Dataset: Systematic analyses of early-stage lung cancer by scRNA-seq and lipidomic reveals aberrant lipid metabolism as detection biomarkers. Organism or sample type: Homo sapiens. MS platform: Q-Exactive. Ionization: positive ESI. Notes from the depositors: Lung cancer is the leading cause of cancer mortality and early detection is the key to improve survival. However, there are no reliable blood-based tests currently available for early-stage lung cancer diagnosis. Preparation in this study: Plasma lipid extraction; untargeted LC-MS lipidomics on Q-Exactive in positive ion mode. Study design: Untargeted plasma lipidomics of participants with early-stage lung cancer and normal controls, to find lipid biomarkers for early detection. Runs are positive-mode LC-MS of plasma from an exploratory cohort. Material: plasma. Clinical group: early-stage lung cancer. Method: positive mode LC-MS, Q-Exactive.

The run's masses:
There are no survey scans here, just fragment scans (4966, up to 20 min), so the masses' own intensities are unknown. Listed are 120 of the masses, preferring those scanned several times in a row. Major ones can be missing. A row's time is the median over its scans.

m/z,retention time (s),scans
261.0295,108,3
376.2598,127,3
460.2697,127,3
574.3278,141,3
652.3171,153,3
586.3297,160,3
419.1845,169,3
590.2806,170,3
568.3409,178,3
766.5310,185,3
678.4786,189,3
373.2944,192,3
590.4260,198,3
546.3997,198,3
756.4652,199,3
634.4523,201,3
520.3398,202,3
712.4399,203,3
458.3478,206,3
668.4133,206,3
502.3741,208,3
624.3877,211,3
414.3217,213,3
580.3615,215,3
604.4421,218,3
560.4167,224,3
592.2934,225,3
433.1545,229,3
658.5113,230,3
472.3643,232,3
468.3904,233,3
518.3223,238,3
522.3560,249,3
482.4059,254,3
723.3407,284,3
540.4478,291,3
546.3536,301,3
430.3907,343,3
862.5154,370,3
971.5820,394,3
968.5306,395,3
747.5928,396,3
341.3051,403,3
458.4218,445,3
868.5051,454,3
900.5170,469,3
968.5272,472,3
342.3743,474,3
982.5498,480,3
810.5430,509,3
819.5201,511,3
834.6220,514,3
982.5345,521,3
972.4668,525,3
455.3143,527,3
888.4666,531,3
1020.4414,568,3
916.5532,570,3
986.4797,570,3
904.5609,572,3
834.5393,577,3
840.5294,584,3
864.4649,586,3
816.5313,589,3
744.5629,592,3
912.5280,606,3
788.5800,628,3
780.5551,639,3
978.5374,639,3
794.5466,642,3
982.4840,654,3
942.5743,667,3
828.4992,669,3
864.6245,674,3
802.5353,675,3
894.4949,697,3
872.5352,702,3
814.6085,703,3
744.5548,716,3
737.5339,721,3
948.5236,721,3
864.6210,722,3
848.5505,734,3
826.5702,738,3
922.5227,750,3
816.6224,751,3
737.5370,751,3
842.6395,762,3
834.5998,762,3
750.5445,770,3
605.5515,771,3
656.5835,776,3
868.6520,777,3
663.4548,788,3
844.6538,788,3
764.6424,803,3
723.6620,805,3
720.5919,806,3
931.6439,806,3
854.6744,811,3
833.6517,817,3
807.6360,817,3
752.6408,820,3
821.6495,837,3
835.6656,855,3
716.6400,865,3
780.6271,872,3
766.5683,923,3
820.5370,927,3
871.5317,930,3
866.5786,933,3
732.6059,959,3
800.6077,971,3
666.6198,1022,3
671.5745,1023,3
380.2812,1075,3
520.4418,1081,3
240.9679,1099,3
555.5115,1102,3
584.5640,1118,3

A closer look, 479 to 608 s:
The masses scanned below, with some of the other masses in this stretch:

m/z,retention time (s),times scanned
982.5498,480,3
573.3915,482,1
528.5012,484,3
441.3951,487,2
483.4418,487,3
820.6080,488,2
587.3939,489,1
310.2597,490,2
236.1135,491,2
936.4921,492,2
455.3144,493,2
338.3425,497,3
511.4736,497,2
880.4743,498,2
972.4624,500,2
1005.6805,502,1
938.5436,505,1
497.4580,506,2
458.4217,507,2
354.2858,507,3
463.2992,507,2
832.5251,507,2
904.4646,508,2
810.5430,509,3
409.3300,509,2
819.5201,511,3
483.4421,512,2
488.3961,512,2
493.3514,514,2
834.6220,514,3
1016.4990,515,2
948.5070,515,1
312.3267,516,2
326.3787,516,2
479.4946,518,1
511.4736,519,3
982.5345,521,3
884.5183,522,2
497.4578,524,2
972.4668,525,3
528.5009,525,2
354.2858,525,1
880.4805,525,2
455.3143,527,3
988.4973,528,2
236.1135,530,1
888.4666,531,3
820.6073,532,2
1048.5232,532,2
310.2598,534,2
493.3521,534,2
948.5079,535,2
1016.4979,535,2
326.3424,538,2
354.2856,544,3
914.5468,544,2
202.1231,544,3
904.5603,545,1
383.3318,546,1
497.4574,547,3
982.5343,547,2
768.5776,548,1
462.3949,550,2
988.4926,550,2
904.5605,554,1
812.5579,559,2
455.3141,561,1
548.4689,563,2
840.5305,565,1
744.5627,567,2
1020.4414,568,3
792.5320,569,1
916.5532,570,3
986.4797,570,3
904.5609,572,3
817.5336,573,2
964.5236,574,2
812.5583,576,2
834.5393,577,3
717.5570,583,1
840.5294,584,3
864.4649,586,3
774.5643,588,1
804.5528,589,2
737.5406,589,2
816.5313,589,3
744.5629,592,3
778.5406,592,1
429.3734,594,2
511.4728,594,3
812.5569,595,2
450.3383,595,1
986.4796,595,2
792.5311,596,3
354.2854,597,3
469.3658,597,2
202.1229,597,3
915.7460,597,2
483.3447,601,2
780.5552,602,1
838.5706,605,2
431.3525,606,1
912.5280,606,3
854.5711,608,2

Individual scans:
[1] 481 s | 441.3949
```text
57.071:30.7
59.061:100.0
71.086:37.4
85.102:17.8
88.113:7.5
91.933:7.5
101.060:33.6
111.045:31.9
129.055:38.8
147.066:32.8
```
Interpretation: Ion C27H53O4+, likely [M+H]+ of C27H52O4; structure open.
Fragment ions: 57.071: C4H9+; 71.086: C5H11+; 85.102: C6H13+; 101.060: C5H9O2+; 111.045: C6H7O2+; 129.055: C6H9O3+; 147.066: C6H11O4+
Chance of each structure for C27H52O4 [M+H]+: CCCCCCCCCCCCCOC(=O)CCCCC(=O)OCCCCCCCC (in silico): 14%; something else: 86%

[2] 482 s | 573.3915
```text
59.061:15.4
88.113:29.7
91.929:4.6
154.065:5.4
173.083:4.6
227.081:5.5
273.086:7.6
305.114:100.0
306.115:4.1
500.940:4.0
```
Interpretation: Low-mass fragments fit 88.113 C5H14N+, 59.061 C2H7N2+.

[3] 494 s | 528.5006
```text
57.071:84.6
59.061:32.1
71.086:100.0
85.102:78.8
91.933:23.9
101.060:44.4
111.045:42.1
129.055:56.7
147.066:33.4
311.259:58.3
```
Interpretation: Ion C32H66NO4+, likely [M+NH4]+ of C32H62O4; structure open.
Fragment ions: 57.071: C4H9+; 71.086: C5H11+; 85.102: C6H13+; 101.060: C5H9O2+; 111.045: C6H7O2+; 129.055: C6H9O3+; 147.066: C6H11O4+
Chance of each structure for C32H62O4 [M+NH4]+: bis(11-methyldodecyl) hexanedioate, CC(C)CCCCCCCCCCOC(=O)CCCCC(=O)OCCCCCCCCCCC(C)C: 23%; ditridecyl hexanedioate, CCCCCCCCCCCCCOC(=O)CCCCC(=O)OCCCCCCCCCCCCC: 6%; bis(3-butylnonyl) hexanedioate, CCCCCCC(CCCC)CCOC(=O)CCCCC(=O)OCCC(CCCC)CCCCCC: 5%; something else: 66%

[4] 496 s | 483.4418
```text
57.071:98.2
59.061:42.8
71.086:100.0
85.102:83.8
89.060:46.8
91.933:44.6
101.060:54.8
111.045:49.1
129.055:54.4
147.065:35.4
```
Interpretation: Ion C30H59O4+, likely [M+H]+ of C30H58O4; structure open.
Fragment ions: 57.071: C4H9+; 71.086: C5H11+; 85.102: C6H13+; 101.060: C5H9O2+; 111.045: C6H7O2+; 129.055: C6H9O3+; 147.065: C6H11O4+
Chance of each structure for C30H58O4 [M+H]+: bis(10-methylundecyl) hexanedioate, CC(C)CCCCCCCCCOC(=O)CCCCC(=O)OCCCCCCCCCC(C)C: 24%; didodecyl hexanedioate, CCCCCCCCCCCCOC(=O)CCCCC(=O)OCCCCCCCCCCCC: 9%; bis(2-ethyldecyl) hexanedioate, CCCCCCCCC(CC)COC(=O)CCCCC(=O)OCC(CC)CCCCCCCC: 5%; bis(2-butyloctyl) hexanedioate, CCCCCCC(CCCC)COC(=O)CCCCC(=O)OCC(CCCC)CCCCCC: 4%; something else: 58%

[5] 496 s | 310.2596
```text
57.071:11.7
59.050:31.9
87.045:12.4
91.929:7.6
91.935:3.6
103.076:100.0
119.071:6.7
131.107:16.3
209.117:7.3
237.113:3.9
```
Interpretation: Ion C15H36NO5+, likely [M+NH4]+ of C15H32O5; structure open.
Fragment ions: 57.071: C4H9+; 59.050: C3H7O+; 87.045: C4H7O2+; 103.076: C5H11O2+; 119.071: C5H11O3+; 131.107: C7H15O2+
Chance of each structure for C15H32O5 [M+NH4]+: CCCCOCCOCCOCOCCOCCCC (in silico): 19%; something else: 81%

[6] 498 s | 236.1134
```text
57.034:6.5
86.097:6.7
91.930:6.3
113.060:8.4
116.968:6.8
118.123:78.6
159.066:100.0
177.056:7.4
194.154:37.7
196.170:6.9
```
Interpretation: Ion formula C9H18NO6+; adduct and structure open.
Fragment ions: 57.034: C3H5O+ (loss of C6H13NO5); 113.060: C6H9O2+ (loss of C3H9NO4); 159.066: C7H11O4+ (loss of C2H7NO2)

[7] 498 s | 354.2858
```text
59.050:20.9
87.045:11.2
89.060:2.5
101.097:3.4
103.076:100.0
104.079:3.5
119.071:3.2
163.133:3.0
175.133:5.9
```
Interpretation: Ion C17H40NO6+, likely [M+NH4]+ of C17H36O6; structure open.
Fragment ions: 59.050: C3H7O+; 87.045: C4H7O2+; 103.076: C5H11O2+; 175.133: C9H19O3+
Chance of each structure for C17H36O6 [M+NH4]+: CCCCOCCOCCOCOCCOCCOCCCC: 42%; something else: 58%

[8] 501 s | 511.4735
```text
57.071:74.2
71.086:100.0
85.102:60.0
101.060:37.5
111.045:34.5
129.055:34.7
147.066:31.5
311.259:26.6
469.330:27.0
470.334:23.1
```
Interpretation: Ion formula C32H63O4+; adduct and structure open. Likely class: Fatty Acyls.
Fragment ions: 57.071: C4H9+; 71.086: C5H11+; 85.102: C6H13+; 101.060: C5H9O2+; 111.045: C6H7O2+; 129.055: C6H9O3+; 147.066: C6H11O4+; 311.259: C19H35O3+

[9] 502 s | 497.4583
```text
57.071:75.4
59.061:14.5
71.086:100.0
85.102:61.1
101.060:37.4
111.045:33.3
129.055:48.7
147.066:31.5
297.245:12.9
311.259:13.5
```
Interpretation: Ion formula C31H61O4+; adduct and structure open.
Fragment ions: 57.071: C4H9+; 71.086: C5H11+; 85.102: C6H13+; 101.060: C5H9O2+; 111.045: C6H7O2+; 129.055: C6H9O3+; 147.066: C6H11O4+; 297.245: C18H33O3+; 311.259: C19H35O3+ (loss of C12H26O)

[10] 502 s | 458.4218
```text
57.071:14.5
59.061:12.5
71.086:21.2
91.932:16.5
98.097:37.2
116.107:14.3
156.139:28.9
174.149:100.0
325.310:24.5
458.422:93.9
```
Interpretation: Ion formula C27H56NO4+; adduct and structure open.
Fragment ions: 57.071: C4H9+; 71.086: C5H11+; 98.097: C6H12N+; 116.107: C6H14NO+; 156.139: C9H18NO+; 174.149: C9H20NO2+; 325.310: C21H41O2+ (loss of C6H15NO2); 458.422: C27H56NO4+ (precursor)
Chance of each structure for C27H55NO4 [M+H]+: CCCCCCCCCCCCCCCCCC(=O)OC(C)CN(CC(C)O)CC(C)O (in silico): 12%; something else: 88%

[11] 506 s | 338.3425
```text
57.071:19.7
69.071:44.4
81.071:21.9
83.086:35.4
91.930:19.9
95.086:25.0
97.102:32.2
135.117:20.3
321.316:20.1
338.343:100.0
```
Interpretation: [M+H]+ of C22H43NO. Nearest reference: FA 22:1 amide; the fit is partial. Double-bond position and branching are not determined.
Fragment ions: 57.071: C4H9+; 69.071: C5H9+; 81.071: C6H9+; 83.086: C6H11+; 95.086: C7H11+; 97.102: C7H13+; 135.117: C10H15+; 321.316: C22H41O+ (loss of NH3); 338.343: C22H44NO+ (precursor)

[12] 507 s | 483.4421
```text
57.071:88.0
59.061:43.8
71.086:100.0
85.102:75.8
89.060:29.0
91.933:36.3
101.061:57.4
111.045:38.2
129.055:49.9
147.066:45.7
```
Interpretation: Ion C30H59O4+, likely [M+H]+ of C30H58O4; structure open.
Fragment ions: 57.071: C4H9+; 71.086: C5H11+; 85.102: C6H13+; 101.061: C5H9O2+; 111.045: C6H7O2+; 129.055: C6H9O3+; 147.066: C6H11O4+
Chance of each structure for C30H58O4 [M+H]+: bis(10-methylundecyl) hexanedioate, CC(C)CCCCCCCCCOC(=O)CCCCC(=O)OCCCCCCCCCC(C)C: 24%; didodecyl hexanedioate, CCCCCCCCCCCCOC(=O)CCCCC(=O)OCCCCCCCCCCCC: 9%; bis(2-ethyldecyl) hexanedioate, CCCCCCCCC(CC)COC(=O)CCCCC(=O)OCC(CC)CCCCCCCC: 5%; bis(2-butyloctyl) hexanedioate, CCCCCCC(CCCC)COC(=O)CCCCC(=O)OCC(CCCC)CCCCCC: 4%; something else: 58%

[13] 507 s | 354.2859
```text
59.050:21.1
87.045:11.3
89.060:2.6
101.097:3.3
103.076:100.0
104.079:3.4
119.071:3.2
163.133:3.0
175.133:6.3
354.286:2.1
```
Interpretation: Ion C17H40NO6+, likely [M+NH4]+ of C17H36O6; structure open.
Fragment ions: 59.050: C3H7O+; 87.045: C4H7O2+; 103.076: C5H11O2+; 175.133: C9H19O3+; 354.286: C17H40NO6+ (precursor)
Chance of each structure for C17H36O6 [M+NH4]+: CCCCOCCOCCOCOCCOCCOCCCC: 42%; something else: 58%

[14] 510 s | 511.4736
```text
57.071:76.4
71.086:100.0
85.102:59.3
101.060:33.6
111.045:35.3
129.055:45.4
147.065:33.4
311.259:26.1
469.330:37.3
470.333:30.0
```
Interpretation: Ion formula C32H63O4+; adduct and structure open.
Fragment ions: 57.071: C4H9+; 71.086: C5H11+; 85.102: C6H13+; 101.060: C5H9O2+; 111.045: C6H7O2+; 129.055: C6H9O3+; 147.065: C6H11O4+; 311.259: C19H35O3+

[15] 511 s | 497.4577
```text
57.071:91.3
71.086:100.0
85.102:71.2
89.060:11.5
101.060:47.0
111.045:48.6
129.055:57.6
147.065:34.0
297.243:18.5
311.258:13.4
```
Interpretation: Ion formula C31H61O4+; adduct and structure open. Likely class: Fatty Acyls.
Fragment ions: 57.071: C4H9+; 71.086: C5H11+; 85.102: C6H13+; 101.060: C5H9O2+; 111.045: C6H7O2+; 129.055: C6H9O3+; 147.065: C6H11O4+; 297.243: C18H33O3+; 311.258: C19H35O3+ (loss of C12H26O)

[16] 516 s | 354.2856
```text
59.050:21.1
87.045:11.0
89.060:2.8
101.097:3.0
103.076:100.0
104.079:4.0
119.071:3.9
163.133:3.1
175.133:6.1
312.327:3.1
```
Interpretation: Ion C17H40NO6+, likely [M+NH4]+ of C17H36O6; structure open.
Fragment ions: 59.050: C3H7O+; 87.045: C4H7O2+; 103.076: C5H11O2+; 175.133: C9H19O3+
Chance of each structure for C17H36O6 [M+NH4]+: CCCCOCCOCCOCOCCOCCOCCCC: 42%; something else: 58%

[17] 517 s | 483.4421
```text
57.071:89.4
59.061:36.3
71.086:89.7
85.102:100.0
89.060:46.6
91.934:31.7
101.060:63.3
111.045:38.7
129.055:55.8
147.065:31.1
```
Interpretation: Ion C30H59O4+, likely [M+H]+ of C30H58O4; structure open. Likely class: Fatty Acyls.
Fragment ions: 57.071: C4H9+; 71.086: C5H11+; 85.102: C6H13+; 101.060: C5H9O2+; 111.045: C6H7O2+; 129.055: C6H9O3+; 147.065: C6H11O4+
Chance of each structure for C30H58O4 [M+H]+: bis(10-methylundecyl) hexanedioate, CC(C)CCCCCCCCCOC(=O)CCCCC(=O)OCCCCCCCCCC(C)C: 24%; didodecyl hexanedioate, CCCCCCCCCCCCOC(=O)CCCCC(=O)OCCCCCCCCCCCC: 9%; bis(2-ethyldecyl) hexanedioate, CCCCCCCCC(CC)COC(=O)CCCCC(=O)OCC(CC)CCCCCCCC: 5%; bis(2-butyloctyl) hexanedioate, CCCCCCC(CCCC)COC(=O)CCCCC(=O)OCC(CCCC)CCCCCC: 4%; something else: 58%

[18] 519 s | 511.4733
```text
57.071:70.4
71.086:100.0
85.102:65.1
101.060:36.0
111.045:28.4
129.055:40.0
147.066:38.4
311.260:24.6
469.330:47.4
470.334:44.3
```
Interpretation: Ion formula C32H63O4+; adduct and structure open.
Fragment ions: 57.071: C4H9+; 71.086: C5H11+; 85.102: C6H13+; 101.060: C5H9O2+; 111.045: C6H7O2+; 129.055: C6H9O3+; 147.066: C6H11O4+; 311.260: C19H35O3+

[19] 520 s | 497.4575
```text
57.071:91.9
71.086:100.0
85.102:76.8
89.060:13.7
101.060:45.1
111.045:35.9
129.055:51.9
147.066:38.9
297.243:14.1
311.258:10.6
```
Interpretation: Ion formula C31H61O4+; adduct and structure open. Likely class: Fatty Acyls.
Fragment ions: 57.071: C4H9+; 71.086: C5H11+; 85.102: C6H13+; 101.060: C5H9O2+; 111.045: C6H7O2+; 129.055: C6H9O3+; 147.066: C6H11O4+; 297.243: C18H33O3+; 311.258: C19H35O3+ (loss of C12H26O)

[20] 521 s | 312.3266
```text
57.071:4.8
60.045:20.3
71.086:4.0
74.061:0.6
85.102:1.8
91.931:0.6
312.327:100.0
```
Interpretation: Ion C20H42NO+, likely [M+H]+ of C20H41NO; structure open.
Fragment ions: 57.071: C4H9+; 60.045: C2H6NO+; 71.086: C5H11+; 85.102: C6H13+; 312.327: C20H42NO+ (precursor)
Chance of each structure for C20H41NO [M+H]+: N-octadecylacetamide, CCCCCCCCCCCCCCCCCCNC(C)=O: 56%; something else: 44%

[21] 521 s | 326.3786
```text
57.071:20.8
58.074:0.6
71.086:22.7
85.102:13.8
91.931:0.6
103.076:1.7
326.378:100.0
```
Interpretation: Ion formula C22H48N+; adduct and structure open. Likely class: Organonitrogen compounds.
Fragment ions: 57.071: C4H9+; 71.086: C5H11+; 85.102: C6H13+; 326.378: C22H48N+ (precursor)

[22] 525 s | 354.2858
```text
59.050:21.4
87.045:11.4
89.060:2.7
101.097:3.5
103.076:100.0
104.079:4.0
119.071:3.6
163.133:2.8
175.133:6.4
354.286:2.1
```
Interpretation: Ion C17H40NO6+, likely [M+NH4]+ of C17H36O6; structure open. Likely class: Organooxygen compounds.
Fragment ions: 59.050: C3H7O+; 87.045: C4H7O2+; 103.076: C5H11O2+; 175.133: C9H19O3+; 354.286: C17H40NO6+ (precursor)
Chance of each structure for C17H36O6 [M+NH4]+: CCCCOCCOCCOCOCCOCCOCCCC: 42%; something else: 58%

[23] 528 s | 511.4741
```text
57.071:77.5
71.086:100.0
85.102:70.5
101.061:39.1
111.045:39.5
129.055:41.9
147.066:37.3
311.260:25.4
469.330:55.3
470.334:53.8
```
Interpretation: Ion formula C32H63O4+; adduct and structure open.
Fragment ions: 57.071: C4H9+; 71.086: C5H11+; 85.102: C6H13+; 101.061: C5H9O2+; 111.045: C6H7O2+; 129.055: C6H9O3+; 147.066: C6H11O4+; 311.260: C19H35O3+

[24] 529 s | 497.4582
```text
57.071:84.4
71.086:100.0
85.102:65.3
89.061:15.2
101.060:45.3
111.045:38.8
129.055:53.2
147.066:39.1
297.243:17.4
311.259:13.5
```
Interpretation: Ion formula C31H61O4+; adduct and structure open.
Fragment ions: 57.071: C4H9+; 71.086: C5H11+; 85.102: C6H13+; 101.060: C5H9O2+; 111.045: C6H7O2+; 129.055: C6H9O3+; 147.066: C6H11O4+; 297.243: C18H33O3+; 311.259: C19H35O3+ (loss of C12H26O)

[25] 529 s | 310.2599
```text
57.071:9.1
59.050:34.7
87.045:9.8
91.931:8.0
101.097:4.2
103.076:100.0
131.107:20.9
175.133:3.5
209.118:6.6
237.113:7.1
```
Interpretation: Ion C15H36NO5+, likely [M+NH4]+ of C15H32O5; structure open.
Fragment ions: 57.071: C4H9+; 59.050: C3H7O+; 87.045: C4H7O2+; 101.097: C6H13O+; 103.076: C5H11O2+; 131.107: C7H15O2+
Chance of each structure for C15H32O5 [M+NH4]+: CCCCOCCOCCOCOCCOCCCC (in silico): 19%; something else: 81%

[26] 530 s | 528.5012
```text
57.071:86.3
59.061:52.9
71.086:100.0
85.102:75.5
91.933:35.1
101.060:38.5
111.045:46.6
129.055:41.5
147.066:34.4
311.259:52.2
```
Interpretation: Ion formula C32H66NO4+; adduct and structure open.
Fragment ions: 57.071: C4H9+; 71.086: C5H11+; 85.102: C6H13+; 101.060: C5H9O2+; 111.045: C6H7O2+; 129.055: C6H9O3+; 147.066: C6H11O4+

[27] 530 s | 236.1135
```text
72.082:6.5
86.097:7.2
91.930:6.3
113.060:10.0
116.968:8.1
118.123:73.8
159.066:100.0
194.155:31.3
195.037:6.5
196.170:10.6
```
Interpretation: Ion formula C9H18NO6+; adduct and structure open.
Fragment ions: 113.060: C6H9O2+ (loss of C3H9NO4); 159.066: C7H11O4+ (loss of C2H7NO2)

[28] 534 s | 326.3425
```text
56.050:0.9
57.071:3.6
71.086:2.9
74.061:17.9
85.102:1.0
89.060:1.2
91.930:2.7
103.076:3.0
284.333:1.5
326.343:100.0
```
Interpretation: Ion C21H44NO+, likely [M+H]+ of C21H43NO; structure open.
Fragment ions: 56.050: C3H6N+; 57.071: C4H9+; 71.086: C5H11+; 74.061: C3H8NO+; 85.102: C6H13+; 284.333: C19H42N+ (loss of C2H2O); 326.343: C21H44NO+ (precursor)
Chance of each structure for C21H43NO [M+H]+: N-methyl-N-octadecylacetamide, CCCCCCCCCCCCCCCCCCN(C)C(C)=O: 48%; something else: 52%

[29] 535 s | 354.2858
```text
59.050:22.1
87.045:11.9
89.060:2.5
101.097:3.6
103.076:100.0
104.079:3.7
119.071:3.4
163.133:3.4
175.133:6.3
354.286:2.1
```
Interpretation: Ion C17H40NO6+, likely [M+NH4]+ of C17H36O6; structure open.
Fragment ions: 59.050: C3H7O+; 87.045: C4H7O2+; 103.076: C5H11O2+; 175.133: C9H19O3+; 354.286: C17H40NO6+ (precursor)
Chance of each structure for C17H36O6 [M+NH4]+: CCCCOCCOCCOCOCCOCCOCCCC: 42%; something else: 58%

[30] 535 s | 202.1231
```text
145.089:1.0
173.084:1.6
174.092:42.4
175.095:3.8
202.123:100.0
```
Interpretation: Ion formula C13H16NO+; adduct and structure open.
Fragment ions: 174.092: C11H12NO+ (loss of C2H4); 202.123: C13H16NO+ (precursor)

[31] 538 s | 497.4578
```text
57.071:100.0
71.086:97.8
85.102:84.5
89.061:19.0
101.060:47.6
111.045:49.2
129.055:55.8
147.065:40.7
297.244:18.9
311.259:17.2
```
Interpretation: Ion formula C31H61O4+; adduct and structure open.
Fragment ions: 57.071: C4H9+; 71.086: C5H11+; 85.102: C6H13+; 101.060: C5H9O2+; 111.045: C6H7O2+; 129.055: C6H9O3+; 147.065: C6H11O4+; 297.244: C18H33O3+; 311.259: C19H35O3+ (loss of C12H26O)

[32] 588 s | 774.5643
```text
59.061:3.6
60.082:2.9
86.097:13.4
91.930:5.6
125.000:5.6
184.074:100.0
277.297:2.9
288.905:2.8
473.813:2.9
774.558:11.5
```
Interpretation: Ion formula C42H81NO9P+; adduct and structure open.
Fragment ions: 86.097: C5H12N+; 125.000: C2H6O4P+; 184.074: C5H15NO4P+

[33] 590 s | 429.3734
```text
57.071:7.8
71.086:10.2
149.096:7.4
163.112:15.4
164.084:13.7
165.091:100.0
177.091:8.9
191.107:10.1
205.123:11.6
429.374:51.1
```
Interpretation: Ion formula C29H49O2+; adduct and structure open.
Fragment ions: 57.071: C4H9+; 71.086: C5H11+; 149.096: C10H13O+; 163.112: C11H15O+; 165.091: C10H13O2+; 177.091: C11H13O2+; 191.107: C12H15O2+; 205.123: C13H17O2+; 429.374: C29H49O2+ (precursor)
Chance of each structure for C29H48O2 [M+H]+: Cc1c(C)c2c(c(C)c1O)CCC(C)(C=CCC(C)CCCC(C)CCCC(C)C)O2: 26%; something else: 74%

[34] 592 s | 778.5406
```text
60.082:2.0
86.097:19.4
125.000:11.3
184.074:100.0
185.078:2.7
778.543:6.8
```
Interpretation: Lipid: PC 36:6 (C44H76NO8P, [M+H]+).
Fragment ions: 86.097: C5H12N+; 125.000: C2H6O4P+; 184.074: C5H15NO4P+; 778.543: C44H77NO8P+ (precursor)

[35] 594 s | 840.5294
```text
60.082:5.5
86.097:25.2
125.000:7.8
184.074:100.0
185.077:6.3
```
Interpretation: Low-mass fragments fit 86.097 C5H12N+, 60.082 C3H10N+.

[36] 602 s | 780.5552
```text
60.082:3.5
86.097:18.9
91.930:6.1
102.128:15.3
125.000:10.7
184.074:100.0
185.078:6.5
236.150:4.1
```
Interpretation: Level 3: PC 36:5 | C44H78NO8P | [M+H]+.
Fragment ions: 86.097: C5H12N+; 102.128: C6H16N+; 125.000: C2H6O4P+; 184.074: C5H15NO4P+; 236.150: C10H22NO5+

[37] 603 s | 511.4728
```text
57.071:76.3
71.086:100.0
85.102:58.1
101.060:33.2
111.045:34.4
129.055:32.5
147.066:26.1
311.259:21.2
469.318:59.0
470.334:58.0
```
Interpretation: Ion formula C32H63O4+; adduct and structure open.
Fragment ions: 57.071: C4H9+; 71.086: C5H11+; 85.102: C6H13+; 101.060: C5H9O2+; 111.045: C6H7O2+; 129.055: C6H9O3+; 147.066: C6H11O4+; 311.259: C19H35O3+

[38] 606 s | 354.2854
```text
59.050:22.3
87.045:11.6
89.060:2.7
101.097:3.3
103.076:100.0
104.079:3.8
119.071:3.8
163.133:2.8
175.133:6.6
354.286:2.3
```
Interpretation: Ion C17H40NO6+, likely [M+NH4]+ of C17H36O6; structure open. Likely class: Organooxygen compounds.
Fragment ions: 59.050: C3H7O+; 87.045: C4H7O2+; 103.076: C5H11O2+; 175.133: C9H19O3+; 354.286: C17H40NO6+ (precursor)
Chance of each structure for C17H36O6 [M+NH4]+: CCCCOCCOCCOCOCCOCCOCCCC: 42%; something else: 58%

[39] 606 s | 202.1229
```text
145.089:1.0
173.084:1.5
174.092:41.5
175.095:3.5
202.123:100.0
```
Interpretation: Ion formula C13H16NO+; adduct and structure open.
Fragment ions: 174.092: C11H12NO+ (loss of C2H4); 202.123: C13H16NO+ (precursor)

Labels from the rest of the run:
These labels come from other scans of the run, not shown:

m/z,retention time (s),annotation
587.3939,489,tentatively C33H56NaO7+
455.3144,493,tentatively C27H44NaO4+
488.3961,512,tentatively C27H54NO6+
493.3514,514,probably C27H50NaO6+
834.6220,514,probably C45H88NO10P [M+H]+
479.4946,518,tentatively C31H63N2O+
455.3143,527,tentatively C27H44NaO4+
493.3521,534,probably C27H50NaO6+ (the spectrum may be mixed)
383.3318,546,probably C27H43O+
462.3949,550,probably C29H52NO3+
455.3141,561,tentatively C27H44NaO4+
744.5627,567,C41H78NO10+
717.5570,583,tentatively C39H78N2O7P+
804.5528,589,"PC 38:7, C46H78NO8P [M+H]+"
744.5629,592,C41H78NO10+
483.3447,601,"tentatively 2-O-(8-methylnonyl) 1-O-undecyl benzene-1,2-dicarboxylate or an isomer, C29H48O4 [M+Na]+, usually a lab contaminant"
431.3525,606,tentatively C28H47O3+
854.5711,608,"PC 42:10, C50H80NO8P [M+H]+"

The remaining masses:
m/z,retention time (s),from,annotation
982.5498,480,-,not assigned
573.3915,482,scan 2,not assigned
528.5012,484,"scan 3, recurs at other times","probably C32H62O4 [M+NH4]+ (perhaps background, or a peak's tail)"
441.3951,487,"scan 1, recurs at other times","probably C27H52O4 [M+H]+ (perhaps background, or a peak's tail)"
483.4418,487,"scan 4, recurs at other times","probably C30H58O4 [M+H]+ (perhaps background, or a peak's tail)"
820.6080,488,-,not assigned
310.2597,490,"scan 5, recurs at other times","probably C15H32O5 [M+NH4]+ (perhaps background, or a peak's tail)"
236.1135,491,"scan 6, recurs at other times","C9H18NO6+ (perhaps background, or a peak's tail)"
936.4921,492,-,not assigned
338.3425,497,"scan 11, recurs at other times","tentatively FA 22:1 amide or an isomer, C22H43NO [M+H]+, usually a lab contaminant (perhaps background, or a peak's tail)"
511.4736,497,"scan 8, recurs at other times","C32H63O4+ (perhaps background, or a peak's tail)"
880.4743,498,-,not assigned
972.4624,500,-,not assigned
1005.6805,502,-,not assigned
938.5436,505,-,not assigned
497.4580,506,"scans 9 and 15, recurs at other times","C31H61O4+ (perhaps background, or a peak's tail)"
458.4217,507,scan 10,C27H56NO4+
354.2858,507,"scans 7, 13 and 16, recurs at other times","probably C17H36O6 [M+NH4]+ (perhaps background, or a peak's tail)"
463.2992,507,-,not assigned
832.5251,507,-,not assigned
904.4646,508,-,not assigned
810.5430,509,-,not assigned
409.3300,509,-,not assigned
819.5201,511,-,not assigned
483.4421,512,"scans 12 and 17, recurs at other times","probably C30H58O4 [M+H]+ (perhaps background, or a peak's tail)"
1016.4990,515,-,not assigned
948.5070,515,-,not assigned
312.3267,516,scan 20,probably C20H41NO [M+H]+
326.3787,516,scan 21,C22H48N+
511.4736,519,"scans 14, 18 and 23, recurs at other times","C32H63O4+ (perhaps background, or a peak's tail)"
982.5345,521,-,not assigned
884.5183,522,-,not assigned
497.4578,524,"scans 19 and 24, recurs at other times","C31H61O4+ (perhaps background, or a peak's tail)"
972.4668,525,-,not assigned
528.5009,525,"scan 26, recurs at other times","C32H66NO4+ (perhaps background, or a peak's tail)"
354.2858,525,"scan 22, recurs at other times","probably C17H36O6 [M+NH4]+ (perhaps background, or a peak's tail)"
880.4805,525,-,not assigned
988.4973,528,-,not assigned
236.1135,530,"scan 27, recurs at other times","C9H18NO6+ (perhaps background, or a peak's tail)"
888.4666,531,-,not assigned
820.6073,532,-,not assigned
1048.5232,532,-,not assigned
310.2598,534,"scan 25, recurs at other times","probably C15H32O5 [M+NH4]+ (perhaps background, or a peak's tail)"
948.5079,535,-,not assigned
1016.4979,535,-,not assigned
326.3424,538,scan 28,probably C21H43NO [M+H]+
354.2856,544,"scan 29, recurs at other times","probably C17H36O6 [M+NH4]+ (perhaps background, or a peak's tail)"
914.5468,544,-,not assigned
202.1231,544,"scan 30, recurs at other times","C13H16NO+ (perhaps background, or a peak's tail)"
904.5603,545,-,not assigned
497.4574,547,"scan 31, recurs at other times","C31H61O4+ (perhaps background, or a peak's tail)"
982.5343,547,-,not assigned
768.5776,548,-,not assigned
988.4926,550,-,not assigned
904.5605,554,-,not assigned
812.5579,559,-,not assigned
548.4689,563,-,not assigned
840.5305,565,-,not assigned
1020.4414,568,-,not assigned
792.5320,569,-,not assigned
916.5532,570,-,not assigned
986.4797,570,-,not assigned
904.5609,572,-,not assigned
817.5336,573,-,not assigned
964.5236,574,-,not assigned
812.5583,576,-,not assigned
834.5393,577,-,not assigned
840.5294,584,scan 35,not assigned
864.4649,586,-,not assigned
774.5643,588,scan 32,C42H81NO9P+
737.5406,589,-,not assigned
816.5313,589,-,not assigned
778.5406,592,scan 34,"PC 36:6, C44H76NO8P [M+H]+"
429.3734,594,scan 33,C29H49O2+
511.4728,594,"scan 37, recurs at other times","C32H63O4+ (perhaps background, or a peak's tail)"
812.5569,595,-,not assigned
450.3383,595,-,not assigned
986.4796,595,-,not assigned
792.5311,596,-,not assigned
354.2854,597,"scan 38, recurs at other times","probably C17H36O6 [M+NH4]+ (perhaps background, or a peak's tail)"
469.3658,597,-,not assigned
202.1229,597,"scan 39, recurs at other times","C13H16NO+ (perhaps background, or a peak's tail)"
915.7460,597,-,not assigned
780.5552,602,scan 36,"PC 36:5, C44H78NO8P [M+H]+"
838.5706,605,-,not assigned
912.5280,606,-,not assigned